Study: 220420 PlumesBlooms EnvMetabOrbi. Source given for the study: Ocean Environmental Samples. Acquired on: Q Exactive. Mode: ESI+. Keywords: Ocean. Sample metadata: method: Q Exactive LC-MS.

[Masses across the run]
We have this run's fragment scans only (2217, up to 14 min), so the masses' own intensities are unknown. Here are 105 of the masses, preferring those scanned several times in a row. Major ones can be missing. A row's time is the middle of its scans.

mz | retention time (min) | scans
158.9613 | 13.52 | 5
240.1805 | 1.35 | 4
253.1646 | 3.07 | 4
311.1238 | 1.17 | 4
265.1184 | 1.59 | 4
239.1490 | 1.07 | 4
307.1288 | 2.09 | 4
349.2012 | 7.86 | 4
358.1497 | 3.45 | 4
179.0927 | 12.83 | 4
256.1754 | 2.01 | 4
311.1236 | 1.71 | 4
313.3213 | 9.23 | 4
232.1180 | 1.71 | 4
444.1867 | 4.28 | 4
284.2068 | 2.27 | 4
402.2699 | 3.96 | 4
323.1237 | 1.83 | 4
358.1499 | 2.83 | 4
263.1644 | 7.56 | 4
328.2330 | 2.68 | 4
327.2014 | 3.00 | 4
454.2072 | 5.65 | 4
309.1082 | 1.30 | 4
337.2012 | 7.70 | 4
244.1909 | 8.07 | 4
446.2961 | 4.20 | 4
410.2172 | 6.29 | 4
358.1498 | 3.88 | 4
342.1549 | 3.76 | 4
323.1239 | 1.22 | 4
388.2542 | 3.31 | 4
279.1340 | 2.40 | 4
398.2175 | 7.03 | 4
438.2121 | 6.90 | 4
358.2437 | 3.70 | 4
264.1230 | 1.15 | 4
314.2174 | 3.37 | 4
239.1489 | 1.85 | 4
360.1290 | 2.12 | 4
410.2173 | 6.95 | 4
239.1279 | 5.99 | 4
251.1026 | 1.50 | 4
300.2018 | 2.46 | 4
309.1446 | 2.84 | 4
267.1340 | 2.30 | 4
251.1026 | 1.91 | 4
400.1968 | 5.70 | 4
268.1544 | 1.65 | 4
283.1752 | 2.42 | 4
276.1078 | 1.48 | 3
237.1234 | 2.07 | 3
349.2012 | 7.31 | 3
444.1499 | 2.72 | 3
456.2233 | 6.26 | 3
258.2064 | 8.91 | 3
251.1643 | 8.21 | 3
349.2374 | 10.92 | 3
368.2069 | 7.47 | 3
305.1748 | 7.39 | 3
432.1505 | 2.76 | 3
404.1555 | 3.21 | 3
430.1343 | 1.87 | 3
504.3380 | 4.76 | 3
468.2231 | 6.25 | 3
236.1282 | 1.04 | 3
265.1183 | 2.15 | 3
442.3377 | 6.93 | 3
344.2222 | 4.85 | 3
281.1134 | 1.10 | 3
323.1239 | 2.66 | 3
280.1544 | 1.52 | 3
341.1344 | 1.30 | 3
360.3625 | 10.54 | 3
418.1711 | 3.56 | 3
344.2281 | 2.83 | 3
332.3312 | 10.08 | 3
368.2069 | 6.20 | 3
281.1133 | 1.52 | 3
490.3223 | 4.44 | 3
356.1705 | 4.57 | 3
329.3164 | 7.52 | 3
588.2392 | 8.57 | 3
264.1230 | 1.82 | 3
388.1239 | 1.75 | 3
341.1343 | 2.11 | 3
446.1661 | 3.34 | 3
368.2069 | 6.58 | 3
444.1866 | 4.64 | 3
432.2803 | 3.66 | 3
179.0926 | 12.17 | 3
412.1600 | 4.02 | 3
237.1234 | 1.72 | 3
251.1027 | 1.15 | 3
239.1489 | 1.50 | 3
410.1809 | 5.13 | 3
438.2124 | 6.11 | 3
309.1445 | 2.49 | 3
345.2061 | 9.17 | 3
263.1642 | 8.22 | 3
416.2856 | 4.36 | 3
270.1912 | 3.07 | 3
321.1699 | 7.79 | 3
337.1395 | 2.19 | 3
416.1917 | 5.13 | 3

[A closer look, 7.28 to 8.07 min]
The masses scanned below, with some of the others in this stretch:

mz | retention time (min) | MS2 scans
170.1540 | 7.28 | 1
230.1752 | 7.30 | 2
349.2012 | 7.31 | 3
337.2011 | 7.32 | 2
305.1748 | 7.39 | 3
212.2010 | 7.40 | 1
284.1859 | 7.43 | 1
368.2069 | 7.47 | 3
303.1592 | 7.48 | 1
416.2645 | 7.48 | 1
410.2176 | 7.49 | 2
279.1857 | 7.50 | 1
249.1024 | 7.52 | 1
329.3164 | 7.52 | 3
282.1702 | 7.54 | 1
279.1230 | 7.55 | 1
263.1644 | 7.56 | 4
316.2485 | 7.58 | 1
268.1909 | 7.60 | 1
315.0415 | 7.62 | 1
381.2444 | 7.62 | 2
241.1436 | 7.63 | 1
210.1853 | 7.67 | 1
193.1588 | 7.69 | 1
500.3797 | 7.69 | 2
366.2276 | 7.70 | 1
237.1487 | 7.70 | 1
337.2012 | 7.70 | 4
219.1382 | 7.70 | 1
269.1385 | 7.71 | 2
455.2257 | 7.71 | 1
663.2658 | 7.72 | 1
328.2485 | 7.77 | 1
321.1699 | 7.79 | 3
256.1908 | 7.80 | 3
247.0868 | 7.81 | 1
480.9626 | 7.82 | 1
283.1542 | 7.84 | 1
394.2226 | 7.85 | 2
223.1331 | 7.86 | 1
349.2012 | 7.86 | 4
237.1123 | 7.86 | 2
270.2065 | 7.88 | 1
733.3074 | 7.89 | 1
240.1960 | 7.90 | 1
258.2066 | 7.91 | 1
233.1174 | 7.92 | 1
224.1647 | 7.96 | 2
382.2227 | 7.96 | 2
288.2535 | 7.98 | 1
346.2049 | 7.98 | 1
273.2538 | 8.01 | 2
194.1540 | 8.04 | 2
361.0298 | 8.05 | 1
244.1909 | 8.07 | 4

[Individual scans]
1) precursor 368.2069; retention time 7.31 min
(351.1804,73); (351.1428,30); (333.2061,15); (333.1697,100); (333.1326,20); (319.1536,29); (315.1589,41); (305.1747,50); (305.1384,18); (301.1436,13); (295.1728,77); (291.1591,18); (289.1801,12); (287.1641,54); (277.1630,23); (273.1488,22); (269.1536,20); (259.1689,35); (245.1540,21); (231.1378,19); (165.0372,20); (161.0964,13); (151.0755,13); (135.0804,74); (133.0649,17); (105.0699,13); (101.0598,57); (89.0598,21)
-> Ion C19H30NO6+, likely [M+NH4]+ of C19H26O6; structure open. (p = 0.98).
Fragment ions:
- 89.0598 C4H9O2+
- 101.0598 C5H9O2+
- 105.0699 C8H9+
- 133.0649 C9H9O+
- 135.0804 C9H11O+
- 151.0755 C9H11O2+
- 161.0964 C11H13O+
- 231.1378 C15H19O2+
- 245.1540 C16H21O2+
- 259.1689 C17H23O2+
- 269.1536 C18H21O2+
- 273.1488 C17H21O3+
- 287.1641 C18H23O3+
- 289.1801 C18H25O3+ (loss of CH5NO3)
- 291.1591 C17H23O4+ (loss of C2H7NO2)
- 301.1436 C18H21O4+
- 305.1384 C17H21O5+
- 305.1747 C18H25O4+ (loss of CH5NO2)
- 315.1589 C19H23O4+ (loss of 2 H2O + NH3)
- 319.1536 C18H23O5+
- 333.1697 C19H25O5+ (loss of H2O + NH3)
- 351.1804 C19H27O6+ (loss of NH3)

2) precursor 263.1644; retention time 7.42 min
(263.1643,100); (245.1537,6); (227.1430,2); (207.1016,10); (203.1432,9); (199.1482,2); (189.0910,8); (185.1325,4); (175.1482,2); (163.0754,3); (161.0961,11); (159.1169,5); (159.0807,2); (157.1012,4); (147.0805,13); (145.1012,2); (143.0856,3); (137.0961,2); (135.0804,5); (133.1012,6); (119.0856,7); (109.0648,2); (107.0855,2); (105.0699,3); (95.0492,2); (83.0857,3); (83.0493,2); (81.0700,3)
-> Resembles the [M+H]+ spectrum of Eremofortin B (CC(C)=C1CC2(C)C(=CC1=O)C1OC1C(O)C2C, m/z 249.1485); the precursor differs by +CH2. That gives C16H22O3 ([M+H]+). The formula is firmer than the structure.
Fragment ions:
- 83.0857 C6H11+
- 105.0699 C8H9+
- 107.0855 C8H11+
- 109.0648 C7H9O+
- 119.0856 C9H11+
- 133.1012 C10H13+
- 135.0804 C9H11O+
- 137.0961 C9H13O+
- 143.0856 C11H11+
- 145.1012 C11H13+
- 147.0805 C10H11O+
- 157.1012 C12H13+
- 159.0807 C11H11O+
- 159.1169 C12H15+
- 161.0961 C11H13O+
- 163.0754 C10H11O2+
- 175.1482 C13H19+ (loss of C3H4O3)
- 185.1325 C14H17+ (loss of C2H6O3)
- 189.0910 C12H13O2+ (loss of C4H10O)
- 199.1482 C15H19+ (loss of CH2O2 + H2O)
- 203.1432 C14H19O+ (loss of C2H4O2)
- 207.1016 C12H15O3+ (loss of C4H8)
- 227.1430 C16H19O+ (loss of 2 H2O)
- 245.1537 C16H21O2+ (loss of H2O)
- 263.1643 C16H23O3+ (precursor)

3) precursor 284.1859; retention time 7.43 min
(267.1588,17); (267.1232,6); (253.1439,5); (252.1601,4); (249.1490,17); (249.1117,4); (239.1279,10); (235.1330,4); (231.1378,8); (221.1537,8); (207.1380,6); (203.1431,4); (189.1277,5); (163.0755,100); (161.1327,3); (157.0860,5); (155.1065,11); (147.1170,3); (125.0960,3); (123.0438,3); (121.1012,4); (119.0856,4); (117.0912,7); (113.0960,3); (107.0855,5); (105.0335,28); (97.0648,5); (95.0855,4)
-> Ion C15H26NO4+, likely [M+NH4]+ of C15H22O4; structure open. Much of the strong signal is not assigned to this ion.

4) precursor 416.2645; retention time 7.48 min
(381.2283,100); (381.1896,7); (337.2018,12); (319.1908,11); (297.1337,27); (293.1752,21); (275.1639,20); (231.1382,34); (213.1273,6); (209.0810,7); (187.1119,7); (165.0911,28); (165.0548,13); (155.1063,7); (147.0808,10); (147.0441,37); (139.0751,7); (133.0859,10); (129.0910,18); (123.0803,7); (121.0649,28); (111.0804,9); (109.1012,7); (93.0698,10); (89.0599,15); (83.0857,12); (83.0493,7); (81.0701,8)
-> Ion C21H38NO7+, likely [M+NH4]+ of C21H34O7; structure open. (p = 0.94). Class: Organooxygen compounds.
Fragment ions:
- 81.0701 C6H9+
- 83.0493 C5H7O+
- 83.0857 C6H11+
- 89.0599 C4H9O2+
- 93.0698 C7H9+
- 109.1012 C8H13+
- 111.0804 C7H11O+
- 121.0649 C8H9O+
- 123.0803 C8H11O+
- 129.0910 C7H13O2+
- 133.0859 C6H13O3+
- 139.0751 C8H11O2+
- 147.0441 C9H7O2+
- 147.0808 C10H11O+
- 155.1063 C9H15O2+
- 165.0548 C9H9O3+
- 165.0911 C10H13O2+
- 187.1119 C13H15O+
- 209.0810 C11H13O4+
- 213.1273 C15H17O+
- 319.1908 C19H27O4+
- 337.2018 C19H29O5+
- 381.2283 C21H33O6+ (loss of H2O + NH3)

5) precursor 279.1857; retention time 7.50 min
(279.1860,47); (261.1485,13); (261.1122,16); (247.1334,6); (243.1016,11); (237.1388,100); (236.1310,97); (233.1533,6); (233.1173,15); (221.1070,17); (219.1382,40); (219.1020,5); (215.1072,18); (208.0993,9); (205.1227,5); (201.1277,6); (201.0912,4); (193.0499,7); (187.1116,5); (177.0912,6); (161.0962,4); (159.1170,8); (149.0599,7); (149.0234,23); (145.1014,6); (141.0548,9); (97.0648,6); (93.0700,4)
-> Losses from the precursor: C3H6 to 237.1388. Low-mass fragments fit 159.1170 C12H15+, 145.1014 C11H13+.

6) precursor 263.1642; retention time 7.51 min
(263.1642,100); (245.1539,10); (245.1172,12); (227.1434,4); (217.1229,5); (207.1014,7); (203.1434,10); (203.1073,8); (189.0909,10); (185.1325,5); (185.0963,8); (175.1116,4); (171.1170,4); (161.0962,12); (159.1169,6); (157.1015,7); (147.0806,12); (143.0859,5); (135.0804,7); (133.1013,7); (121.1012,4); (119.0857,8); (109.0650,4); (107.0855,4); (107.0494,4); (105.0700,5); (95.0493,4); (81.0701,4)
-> The ion is C16H23O3+. (p = 1.00).
Fragment ions:
- 81.0701 C6H9+
- 95.0493 C6H7O+
- 105.0700 C8H9+
- 107.0494 C7H7O+
- 107.0855 C8H11+
- 109.0650 C7H9O+
- 119.0857 C9H11+
- 121.1012 C9H13+
- 133.1013 C10H13+
- 135.0804 C9H11O+
- 143.0859 C11H11+
- 147.0806 C10H11O+
- 157.1015 C12H13+
- 159.1169 C12H15+
- 161.0962 C11H13O+
- 171.1170 C13H15+ (loss of C3H8O3)
- 175.1116 C12H15O+ (loss of C4H8O2)
- 185.0963 C13H13O+
- 185.1325 C14H17+ (loss of C2H6O3)
- 189.0909 C12H13O2+ (loss of C4H10O)
- 203.1073 C13H15O2+ (loss of C3H8O)
- 203.1434 C14H19O+ (loss of C2H4O2)
- 207.1014 C12H15O3+ (loss of C4H8)
- 217.1229 C14H17O2+ (loss of C2H6O)
- 227.1434 C16H19O+ (loss of 2 H2O)
- 245.1539 C16H21O2+ (loss of H2O)
- 263.1642 C16H23O3+ (precursor)

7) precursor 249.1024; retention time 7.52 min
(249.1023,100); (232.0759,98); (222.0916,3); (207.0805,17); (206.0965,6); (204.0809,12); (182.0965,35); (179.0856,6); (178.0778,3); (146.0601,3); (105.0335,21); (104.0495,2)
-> The ion is C16H13N2O+. (p = 1.00).
Fragment ions:
- 105.0335 C7H5O+
- 179.0856 C14H11+ (loss of C2H2N2O)
- 182.0965 C13H12N+ (loss of C3HNO)
- 204.0809 C15H10N+ (loss of CH3NO)
- 206.0965 C15H12N+ (loss of HNCO)
- 207.0805 C15H11O+ (loss of CH2N2)
- 232.0759 C16H10NO+ (loss of NH3)
- 249.1023 C16H13N2O+ (precursor)

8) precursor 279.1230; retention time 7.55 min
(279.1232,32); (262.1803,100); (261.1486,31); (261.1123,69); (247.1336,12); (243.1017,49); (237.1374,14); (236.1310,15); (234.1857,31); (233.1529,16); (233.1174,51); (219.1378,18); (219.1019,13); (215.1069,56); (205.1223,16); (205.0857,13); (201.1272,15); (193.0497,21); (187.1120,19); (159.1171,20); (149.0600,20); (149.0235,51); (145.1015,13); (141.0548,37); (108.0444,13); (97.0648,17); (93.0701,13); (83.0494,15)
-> Ion C15H19O5+, likely [M+H]+ of C15H18O5; structure open. (p = 0.71).
Fragment ions:
- 83.0494 C5H7O+
- 93.0701 C7H9+
- 97.0648 C6H9O+
- 141.0548 C7H9O3+
- 145.1015 C11H13+
- 149.0235 C8H5O3+
- 149.0600 C9H9O2+
- 159.1171 C12H15+
- 187.1120 C13H15O+ (loss of C2H4O4)
- 193.0497 C10H9O4+ (loss of C5H10O)
- 201.1272 C14H17O+ (loss of CH2O4)
- 205.0857 C12H13O3+ (loss of C3H6O2)
- 205.1223 C13H17O2+ (loss of C2H2O3)
- 215.1069 C14H15O2+ (loss of CH2O2 + H2O)
- 219.1019 C13H15O3+ (loss of C2H4O2)
- 233.1174 C14H17O3+ (loss of CH2O2)
- 243.1017 C15H15O3+ (loss of 2 H2O)
- 261.1123 C15H17O4+ (loss of H2O)
- 279.1232 C15H19O5+ (precursor)

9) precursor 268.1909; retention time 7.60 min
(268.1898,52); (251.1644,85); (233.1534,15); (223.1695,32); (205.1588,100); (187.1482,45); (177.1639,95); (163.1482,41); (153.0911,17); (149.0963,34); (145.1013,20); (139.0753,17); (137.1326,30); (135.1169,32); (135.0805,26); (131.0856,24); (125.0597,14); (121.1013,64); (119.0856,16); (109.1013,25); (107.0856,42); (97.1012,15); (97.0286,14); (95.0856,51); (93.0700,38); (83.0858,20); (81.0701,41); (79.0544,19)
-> The ion is C15H26NO3+. (p = 1.00).
Fragment ions:
- 79.0544 C6H7+
- 81.0701 C6H9+
- 83.0858 C6H11+
- 93.0700 C7H9+
- 95.0856 C7H11+
- 97.0286 C5H5O2+
- 97.1012 C7H13+
- 107.0856 C8H11+
- 109.1013 C8H13+
- 119.0856 C9H11+
- 121.1013 C9H13+
- 125.0597 C7H9O2+
- 131.0856 C10H11+
- 135.0805 C9H11O+
- 135.1169 C10H15+
- 137.1326 C10H17+
- 139.0753 C8H11O2+
- 145.1013 C11H13+
- 149.0963 C10H13O+
- 153.0911 C9H13O2+
- 163.1482 C12H19+
- 177.1639 C13H21+ (loss of C2H5NO3)
- 187.1482 C14H19+
- 205.1588 C14H21O+ (loss of CH5NO2)
- 223.1695 C14H23O2+ (loss of CH3NO)
- 233.1534 C15H21O2+ (loss of H2O + NH3)
- 251.1644 C15H23O3+ (loss of NH3)
- 268.1898 C15H26NO3+ (precursor)

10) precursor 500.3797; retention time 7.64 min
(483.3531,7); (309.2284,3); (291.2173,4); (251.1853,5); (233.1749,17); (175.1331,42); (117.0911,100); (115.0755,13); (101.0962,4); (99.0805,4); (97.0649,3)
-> [M+NH4]+ of C24H50O9, probably PPG (8), CC(O)COC(C)COC(C)COC(C)COC(C)COC(C)COC(C)COC(C)CO. (p = 0.77). Class: Organooxygen compounds.
Candidates for C24H50O9 [M+NH4]+, with the chance of each:
- PPG (8), CC(O)COC(C)COC(C)COC(C)COC(C)COC(C)COC(C)COC(C)CO: 0.77
- OCCCOCCCOCCCOCCCOCCCOCCCOCCCOCCCO: 0.05
- CC(O)COC(C)COC(C)COC(C)COCC(C)OCC(C)OCC(C)OCC(C)O: 0.04
- other: 0.14
Fragment ions:
- 99.0805 C6H11O+
- 115.0755 C6H11O2+
- 117.0911 C6H13O2+
- 175.1331 C9H19O3+
- 233.1749 C12H25O4+
- 251.1853 C12H27O5+
- 483.3531 C24H51O9+ (loss of NH3)

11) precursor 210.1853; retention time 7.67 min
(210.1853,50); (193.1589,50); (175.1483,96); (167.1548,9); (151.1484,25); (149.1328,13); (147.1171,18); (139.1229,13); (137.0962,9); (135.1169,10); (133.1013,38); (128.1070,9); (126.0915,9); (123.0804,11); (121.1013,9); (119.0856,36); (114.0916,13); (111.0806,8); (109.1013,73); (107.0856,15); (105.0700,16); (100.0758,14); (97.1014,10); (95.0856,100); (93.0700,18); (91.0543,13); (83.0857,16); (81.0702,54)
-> The ion is C13H24NO+. (p = 0.99).
Fragment ions:
- 81.0702 C6H9+
- 83.0857 C6H11+
- 91.0543 C7H7+
- 93.0700 C7H9+
- 95.0856 C7H11+
- 97.1014 C7H13+
- 100.0758 C5H10NO+
- 105.0700 C8H9+
- 107.0856 C8H11+
- 109.1013 C8H13+
- 111.0806 C7H11O+ (loss of C6H13N)
- 114.0916 C6H12NO+ (loss of C7H12)
- 121.1013 C9H13+ (loss of C4H11NO)
- 123.0804 C8H11O+ (loss of C5H13N)
- 126.0915 C7H12NO+ (loss of C6H12)
- 128.1070 C7H14NO+ (loss of C6H10)
- 133.1013 C10H13+
- 135.1169 C10H15+ (loss of C3H9NO)
- 137.0962 C9H13O+ (loss of C4H11N)
- 147.1171 C11H15+
- 149.1328 C11H17+ (loss of C2H7NO)
- 151.1484 C11H19+ (loss of C2H5NO)
- 175.1483 C13H19+ (loss of H2O + NH3)
- 193.1589 C13H21O+ (loss of NH3)
- 210.1853 C13H24NO+ (precursor)

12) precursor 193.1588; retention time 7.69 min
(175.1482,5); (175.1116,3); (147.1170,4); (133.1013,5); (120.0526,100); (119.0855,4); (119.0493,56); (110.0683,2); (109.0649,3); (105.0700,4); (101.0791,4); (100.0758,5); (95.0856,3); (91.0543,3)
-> The ion is C13H21O+. Possibly formed in the source. Much of the strong signal is not assigned to this ion.

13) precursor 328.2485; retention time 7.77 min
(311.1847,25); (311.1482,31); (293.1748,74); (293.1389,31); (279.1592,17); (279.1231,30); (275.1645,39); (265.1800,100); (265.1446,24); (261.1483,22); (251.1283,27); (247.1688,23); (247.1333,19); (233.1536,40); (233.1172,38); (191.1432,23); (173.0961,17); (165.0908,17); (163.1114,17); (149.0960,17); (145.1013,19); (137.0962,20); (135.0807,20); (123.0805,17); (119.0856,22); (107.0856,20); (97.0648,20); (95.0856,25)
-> Ion C18H34NO4+, likely [M+NH4]+ of C18H30O4; structure open. (p = 0.82).
Fragment ions:
- 95.0856 C7H11+
- 97.0648 C6H9O+
- 107.0856 C8H11+
- 119.0856 C9H11+
- 123.0805 C8H11O+
- 135.0807 C9H11O+
- 137.0962 C9H13O+
- 145.1013 C11H13+
- 149.0960 C10H13O+
- 163.1114 C11H15O+
- 165.0908 C10H13O2+
- 173.0961 C12H13O+
- 233.1536 C15H21O2+
- 247.1688 C16H23O2+
- 265.1800 C16H25O3+

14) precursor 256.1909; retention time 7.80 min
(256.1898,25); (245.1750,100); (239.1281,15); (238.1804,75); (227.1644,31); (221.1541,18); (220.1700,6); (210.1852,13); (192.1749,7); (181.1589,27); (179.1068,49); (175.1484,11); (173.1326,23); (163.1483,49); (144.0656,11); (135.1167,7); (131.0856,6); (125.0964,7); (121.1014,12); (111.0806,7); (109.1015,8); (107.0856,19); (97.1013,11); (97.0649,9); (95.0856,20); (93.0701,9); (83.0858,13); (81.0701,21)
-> The ion is C14H26NO3+. (p = 1.00).
Fragment ions:
- 81.0701 C6H9+
- 83.0858 C6H11+
- 93.0701 C7H9+
- 95.0856 C7H11+
- 97.0649 C6H9O+
- 97.1013 C7H13+
- 107.0856 C8H11+
- 109.1015 C8H13+
- 111.0806 C7H11O+
- 121.1014 C9H13+
- 125.0964 C8H13O+
- 131.0856 C10H11+
- 135.1167 C10H15+
- 144.0656 C6H10NO3+
- 163.1483 C12H19+ (loss of C2H7NO3)
- 173.1326 C13H17+
- 175.1484 C13H19+
- 179.1068 C11H15O2+
- 181.1589 C12H21O+ (loss of C2H5NO2)
- 192.1749 C13H22N+ (loss of CH2O2 + H2O)
- 210.1852 C13H24NO+ (loss of CH2O2)
- 220.1700 C14H22NO+ (loss of 2 H2O)
- 221.1541 C14H21O2+ (loss of H2O + NH3)
- 227.1644 C13H23O3+ (loss of CH3N)
- 238.1804 C14H24NO2+ (loss of H2O)
- 256.1898 C14H26NO3+ (precursor)

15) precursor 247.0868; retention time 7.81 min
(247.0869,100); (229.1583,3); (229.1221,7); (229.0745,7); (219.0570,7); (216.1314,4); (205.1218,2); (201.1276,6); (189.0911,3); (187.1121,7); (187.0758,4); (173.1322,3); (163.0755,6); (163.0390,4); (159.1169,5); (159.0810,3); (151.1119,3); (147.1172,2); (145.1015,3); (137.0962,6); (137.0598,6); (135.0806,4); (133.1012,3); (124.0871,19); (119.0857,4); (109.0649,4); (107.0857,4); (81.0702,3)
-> Low-mass fragments fit 159.1169 C12H15+, 147.1172 C11H15+, 145.1015 C11H13+, 135.0806 C9H11O+, 133.1012 C10H13+, 124.0871 C6H10N3+, 119.0857 C9H11+, 109.0649 C7H9O+, 107.0857 C8H11+, 81.0702 C6H9+.

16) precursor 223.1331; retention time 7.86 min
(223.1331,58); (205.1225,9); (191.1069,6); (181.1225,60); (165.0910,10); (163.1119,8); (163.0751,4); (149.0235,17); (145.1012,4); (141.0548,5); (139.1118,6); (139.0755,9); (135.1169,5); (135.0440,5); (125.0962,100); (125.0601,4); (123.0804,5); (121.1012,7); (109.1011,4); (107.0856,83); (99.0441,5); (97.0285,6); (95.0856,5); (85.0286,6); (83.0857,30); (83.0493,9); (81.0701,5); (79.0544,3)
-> The ion is C13H19O3+. (p = 1.00).
Fragment ions:
- 81.0701 C6H9+
- 83.0493 C5H7O+
- 83.0857 C6H11+
- 85.0286 C4H5O2+
- 95.0856 C7H11+
- 97.0285 C5H5O2+
- 99.0441 C5H7O2+
- 107.0856 C8H11+
- 121.1012 C9H13+
- 123.0804 C8H11O+
- 125.0962 C8H13O+ (loss of C5H6O2)
- 135.0440 C8H7O2+ (loss of C5H12O)
- 135.1169 C10H15+ (loss of C3H4O3)
- 139.0755 C8H11O2+ (loss of C5H8O)
- 139.1118 C9H15O+ (loss of C4H4O2)
- 141.0548 C7H9O3+ (loss of C6H10)
- 145.1012 C11H13+ (loss of C2H6O3)
- 163.1119 C11H15O+ (loss of C2H4O2)
- 165.0910 C10H13O2+ (loss of C3H6O)
- 181.1225 C11H17O2+ (loss of C2H2O)
- 191.1069 C12H15O2+ (loss of CH4O)
- 205.1225 C13H17O2+ (loss of H2O)
- 223.1331 C13H19O3+ (precursor)

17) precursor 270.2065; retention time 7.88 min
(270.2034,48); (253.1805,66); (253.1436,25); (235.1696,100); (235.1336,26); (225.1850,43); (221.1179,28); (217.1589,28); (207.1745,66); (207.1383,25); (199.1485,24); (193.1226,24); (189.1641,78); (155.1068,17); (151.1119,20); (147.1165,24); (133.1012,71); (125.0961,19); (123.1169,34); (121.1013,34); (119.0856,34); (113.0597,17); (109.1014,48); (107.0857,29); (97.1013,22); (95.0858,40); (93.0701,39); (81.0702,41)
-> The ion is C15H28NO3+. (p = 1.00).
Fragment ions:
- 81.0702 C6H9+
- 93.0701 C7H9+
- 95.0858 C7H11+
- 97.1013 C7H13+
- 107.0857 C8H11+
- 109.1014 C8H13+
- 113.0597 C6H9O2+
- 119.0856 C9H11+
- 121.1013 C9H13+
- 123.1169 C9H15+
- 125.0961 C8H13O+
- 133.1012 C10H13+
- 147.1165 C11H15+
- 151.1119 C10H15O+
- 155.1068 C9H15O2+
- 189.1641 C14H21+
- 193.1226 C12H17O2+
- 199.1485 C15H19+
- 207.1383 C13H19O2+
- 207.1745 C14H23O+ (loss of CH5NO2)
- 217.1589 C15H21O+ (loss of 2 H2O + NH3)
- 225.1850 C14H25O2+ (loss of CH3NO)
- 235.1696 C15H23O2+ (loss of H2O + NH3)
- 253.1805 C15H25O3+ (loss of NH3)
- 270.2034 C15H28NO3+ (precursor)

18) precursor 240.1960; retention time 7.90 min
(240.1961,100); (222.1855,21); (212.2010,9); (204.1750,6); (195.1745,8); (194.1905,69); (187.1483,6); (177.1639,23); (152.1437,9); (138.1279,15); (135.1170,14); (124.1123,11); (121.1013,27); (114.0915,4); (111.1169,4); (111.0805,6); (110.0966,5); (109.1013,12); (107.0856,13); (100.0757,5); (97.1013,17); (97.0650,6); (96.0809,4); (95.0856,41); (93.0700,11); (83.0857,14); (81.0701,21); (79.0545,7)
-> The ion is C14H26NO2+. (p = 1.00).
Fragment ions:
- 79.0545 C6H7+
- 81.0701 C6H9+
- 83.0857 C6H11+
- 93.0700 C7H9+
- 95.0856 C7H11+
- 96.0809 C6H10N+
- 97.0650 C6H9O+
- 97.1013 C7H13+
- 100.0757 C5H10NO+
- 107.0856 C8H11+
- 109.1013 C8H13+
- 110.0966 C7H12N+
- 111.0805 C7H11O+
- 111.1169 C8H15+
- 114.0915 C6H12NO+
- 121.1013 C9H13+
- 124.1123 C8H14N+
- 135.1170 C10H15+
- 138.1279 C9H16N+
- 152.1437 C10H18N+ (loss of C4H8O2)
- 177.1639 C13H21+ (loss of CH5NO2)
- 187.1483 C14H19+ (loss of 2 H2O + NH3)
- 194.1905 C13H24N+ (loss of CH2O2)
- 195.1745 C13H23O+ (loss of CH3NO)
- 204.1750 C14H22N+ (loss of 2 H2O)
- 212.2010 C13H26NO+ (loss of CO)
- 222.1855 C14H24NO+ (loss of H2O)
- 240.1961 C14H26NO2+ (precursor)

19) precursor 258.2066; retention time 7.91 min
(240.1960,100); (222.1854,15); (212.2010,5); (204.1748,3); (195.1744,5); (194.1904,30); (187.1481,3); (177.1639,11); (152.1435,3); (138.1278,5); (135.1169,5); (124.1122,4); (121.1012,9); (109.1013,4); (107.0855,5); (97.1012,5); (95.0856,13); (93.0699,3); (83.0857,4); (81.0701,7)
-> Ion C14H28NO3+, likely [M+H]+ of C14H27NO3; structure open. (p = 1.00). Class: Fatty Acyls.
Candidates for C14H27NO3 [M+H]+, with the chance of each:
- 14-amino-14-oxotetradecanoic acid, NC(=O)CCCCCCCCCCCCC(=O)O (in silico): 0.12
- 14-amino-7-oxotetradecanoic acid, NCCCCCCCC(=O)CCCCCC(=O)O: 0.06
- other: 0.82
Fragment ions:
- 81.0701 C6H9+
- 83.0857 C6H11+
- 95.0856 C7H11+
- 97.1012 C7H13+
- 107.0855 C8H11+
- 109.1013 C8H13+
- 121.1012 C9H13+
- 135.1169 C10H15+
- 138.1278 C9H16N+
- 177.1639 C13H21+
- 194.1904 C13H24N+ (loss of CH2O2 + H2O)
- 195.1744 C13H23O+ (loss of CH5NO2)
- 212.2010 C13H26NO+ (loss of CH2O2)
- 222.1854 C14H24NO+ (loss of 2 H2O)
- 240.1960 C14H26NO2+ (loss of H2O)

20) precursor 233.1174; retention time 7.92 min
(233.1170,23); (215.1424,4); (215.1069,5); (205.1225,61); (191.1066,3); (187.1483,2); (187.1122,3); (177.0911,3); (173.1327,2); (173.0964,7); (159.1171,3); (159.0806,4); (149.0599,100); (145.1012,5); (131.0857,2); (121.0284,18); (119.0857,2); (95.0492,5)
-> The ion is C14H17O3+. (p = 1.00). Class: Organooxygen compounds.
Fragment ions:
- 95.0492 C6H7O+
- 121.0284 C7H5O2+
- 145.1012 C11H13+ (loss of C3H4O3)
- 149.0599 C9H9O2+ (loss of C5H8O)
- 159.0806 C11H11O+ (loss of C3H6O2)
- 173.0964 C12H13O+ (loss of C2H4O2)
- 205.1225 C13H17O2+ (loss of CO)
- 215.1069 C14H15O2+ (loss of H2O)
- 233.1170 C14H17O3+ (precursor)

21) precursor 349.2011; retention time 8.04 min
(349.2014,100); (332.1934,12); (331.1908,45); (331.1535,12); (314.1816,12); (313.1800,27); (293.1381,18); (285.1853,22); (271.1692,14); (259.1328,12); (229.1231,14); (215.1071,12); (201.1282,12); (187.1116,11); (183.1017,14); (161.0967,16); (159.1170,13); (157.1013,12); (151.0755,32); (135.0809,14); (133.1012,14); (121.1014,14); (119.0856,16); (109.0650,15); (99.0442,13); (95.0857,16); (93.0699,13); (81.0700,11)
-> The ion is C20H29O5+. (p = 1.00).
Fragment ions:
- 81.0700 C6H9+
- 93.0699 C7H9+
- 95.0857 C7H11+
- 99.0442 C5H7O2+
- 109.0650 C7H9O+
- 119.0856 C9H11+
- 121.1014 C9H13+
- 133.1012 C10H13+
- 135.0809 C9H11O+
- 151.0755 C9H11O2+
- 157.1013 C12H13+
- 159.1170 C12H15+
- 161.0967 C11H13O+
- 183.1017 C10H15O3+
- 187.1116 C13H15O+
- 201.1282 C14H17O+
- 215.1071 C14H15O2+
- 229.1231 C15H17O2+
- 259.1328 C16H19O3+ (loss of C4H10O2)
- 271.1692 C18H23O2+ (loss of C2H6O3)
- 285.1853 C19H25O2+ (loss of CH2O2 + H2O)
- 293.1381 C16H21O5+ (loss of C4H8)
- 313.1800 C20H25O3+ (loss of 2 H2O)
- 331.1908 C20H27O4+ (loss of H2O)
- 349.2014 C20H29O5+ (precursor)

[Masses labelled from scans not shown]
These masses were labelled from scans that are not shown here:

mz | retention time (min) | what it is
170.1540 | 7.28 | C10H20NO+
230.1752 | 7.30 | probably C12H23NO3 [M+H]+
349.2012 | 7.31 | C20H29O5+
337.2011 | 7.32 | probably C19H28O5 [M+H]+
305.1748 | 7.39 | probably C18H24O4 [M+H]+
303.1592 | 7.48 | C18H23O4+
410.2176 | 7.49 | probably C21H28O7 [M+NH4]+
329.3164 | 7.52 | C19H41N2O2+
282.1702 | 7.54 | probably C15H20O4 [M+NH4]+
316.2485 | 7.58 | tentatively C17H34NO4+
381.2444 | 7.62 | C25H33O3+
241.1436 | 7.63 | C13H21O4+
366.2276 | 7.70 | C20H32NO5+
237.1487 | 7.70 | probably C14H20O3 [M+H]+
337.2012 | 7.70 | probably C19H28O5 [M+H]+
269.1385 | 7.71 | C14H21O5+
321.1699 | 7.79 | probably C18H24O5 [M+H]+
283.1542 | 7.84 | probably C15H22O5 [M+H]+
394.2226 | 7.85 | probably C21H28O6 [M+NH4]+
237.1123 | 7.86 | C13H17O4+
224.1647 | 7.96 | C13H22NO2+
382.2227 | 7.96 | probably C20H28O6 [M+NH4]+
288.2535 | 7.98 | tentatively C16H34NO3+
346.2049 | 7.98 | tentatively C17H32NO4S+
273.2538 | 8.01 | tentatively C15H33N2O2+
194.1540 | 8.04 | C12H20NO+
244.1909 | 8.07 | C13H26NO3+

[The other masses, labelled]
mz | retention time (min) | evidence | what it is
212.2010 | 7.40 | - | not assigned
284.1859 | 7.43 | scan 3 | probably C15H22O4 [M+NH4]+ (the spectrum may be mixed)
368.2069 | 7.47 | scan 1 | probably C19H26O6 [M+NH4]+
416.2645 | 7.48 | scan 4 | probably C21H34O7 [M+NH4]+
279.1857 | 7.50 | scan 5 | not assigned
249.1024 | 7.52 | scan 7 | C16H13N2O+
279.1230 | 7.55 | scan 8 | probably C15H18O5 [M+H]+
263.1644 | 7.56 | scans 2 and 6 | probably C16H22O3 [M+H]+
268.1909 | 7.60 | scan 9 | C15H26NO3+
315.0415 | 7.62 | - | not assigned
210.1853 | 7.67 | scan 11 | C13H24NO+
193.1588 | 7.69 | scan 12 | probably C13H21O+ (the spectrum may be mixed)
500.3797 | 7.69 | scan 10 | likely PPG (8), C24H50O9 [M+NH4]+, usually a lab contaminant
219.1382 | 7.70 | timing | probably [M+H-H2O]+ of the molecule that gives 237.1487 (C14H20O3)
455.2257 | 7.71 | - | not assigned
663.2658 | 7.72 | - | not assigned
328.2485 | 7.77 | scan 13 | probably C18H30O4 [M+NH4]+
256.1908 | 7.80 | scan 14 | C14H26NO3+
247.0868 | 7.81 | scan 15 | not assigned
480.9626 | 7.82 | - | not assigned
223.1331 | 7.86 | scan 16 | C13H19O3+
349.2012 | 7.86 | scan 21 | C20H29O5+
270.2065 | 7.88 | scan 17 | C15H28NO3+
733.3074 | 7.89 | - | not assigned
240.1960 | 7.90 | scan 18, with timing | probably [M+H-H2O]+ of the molecule that gives 258.2066 (C14H27NO3)
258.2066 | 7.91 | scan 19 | probably C14H27NO3 [M+H]+
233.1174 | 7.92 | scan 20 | C14H17O3+
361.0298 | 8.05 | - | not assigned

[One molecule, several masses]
- At 7.70 min, 2 masses probably come from one molecule, C14H20O3: 237.1487 [M+H]+ and 219.1382 [M+H-H2O]+.
- At 7.91 min, 2 masses probably come from one molecule, C14H27NO3: 258.2066 [M+H]+ and 240.1960 [M+H-H2O]+.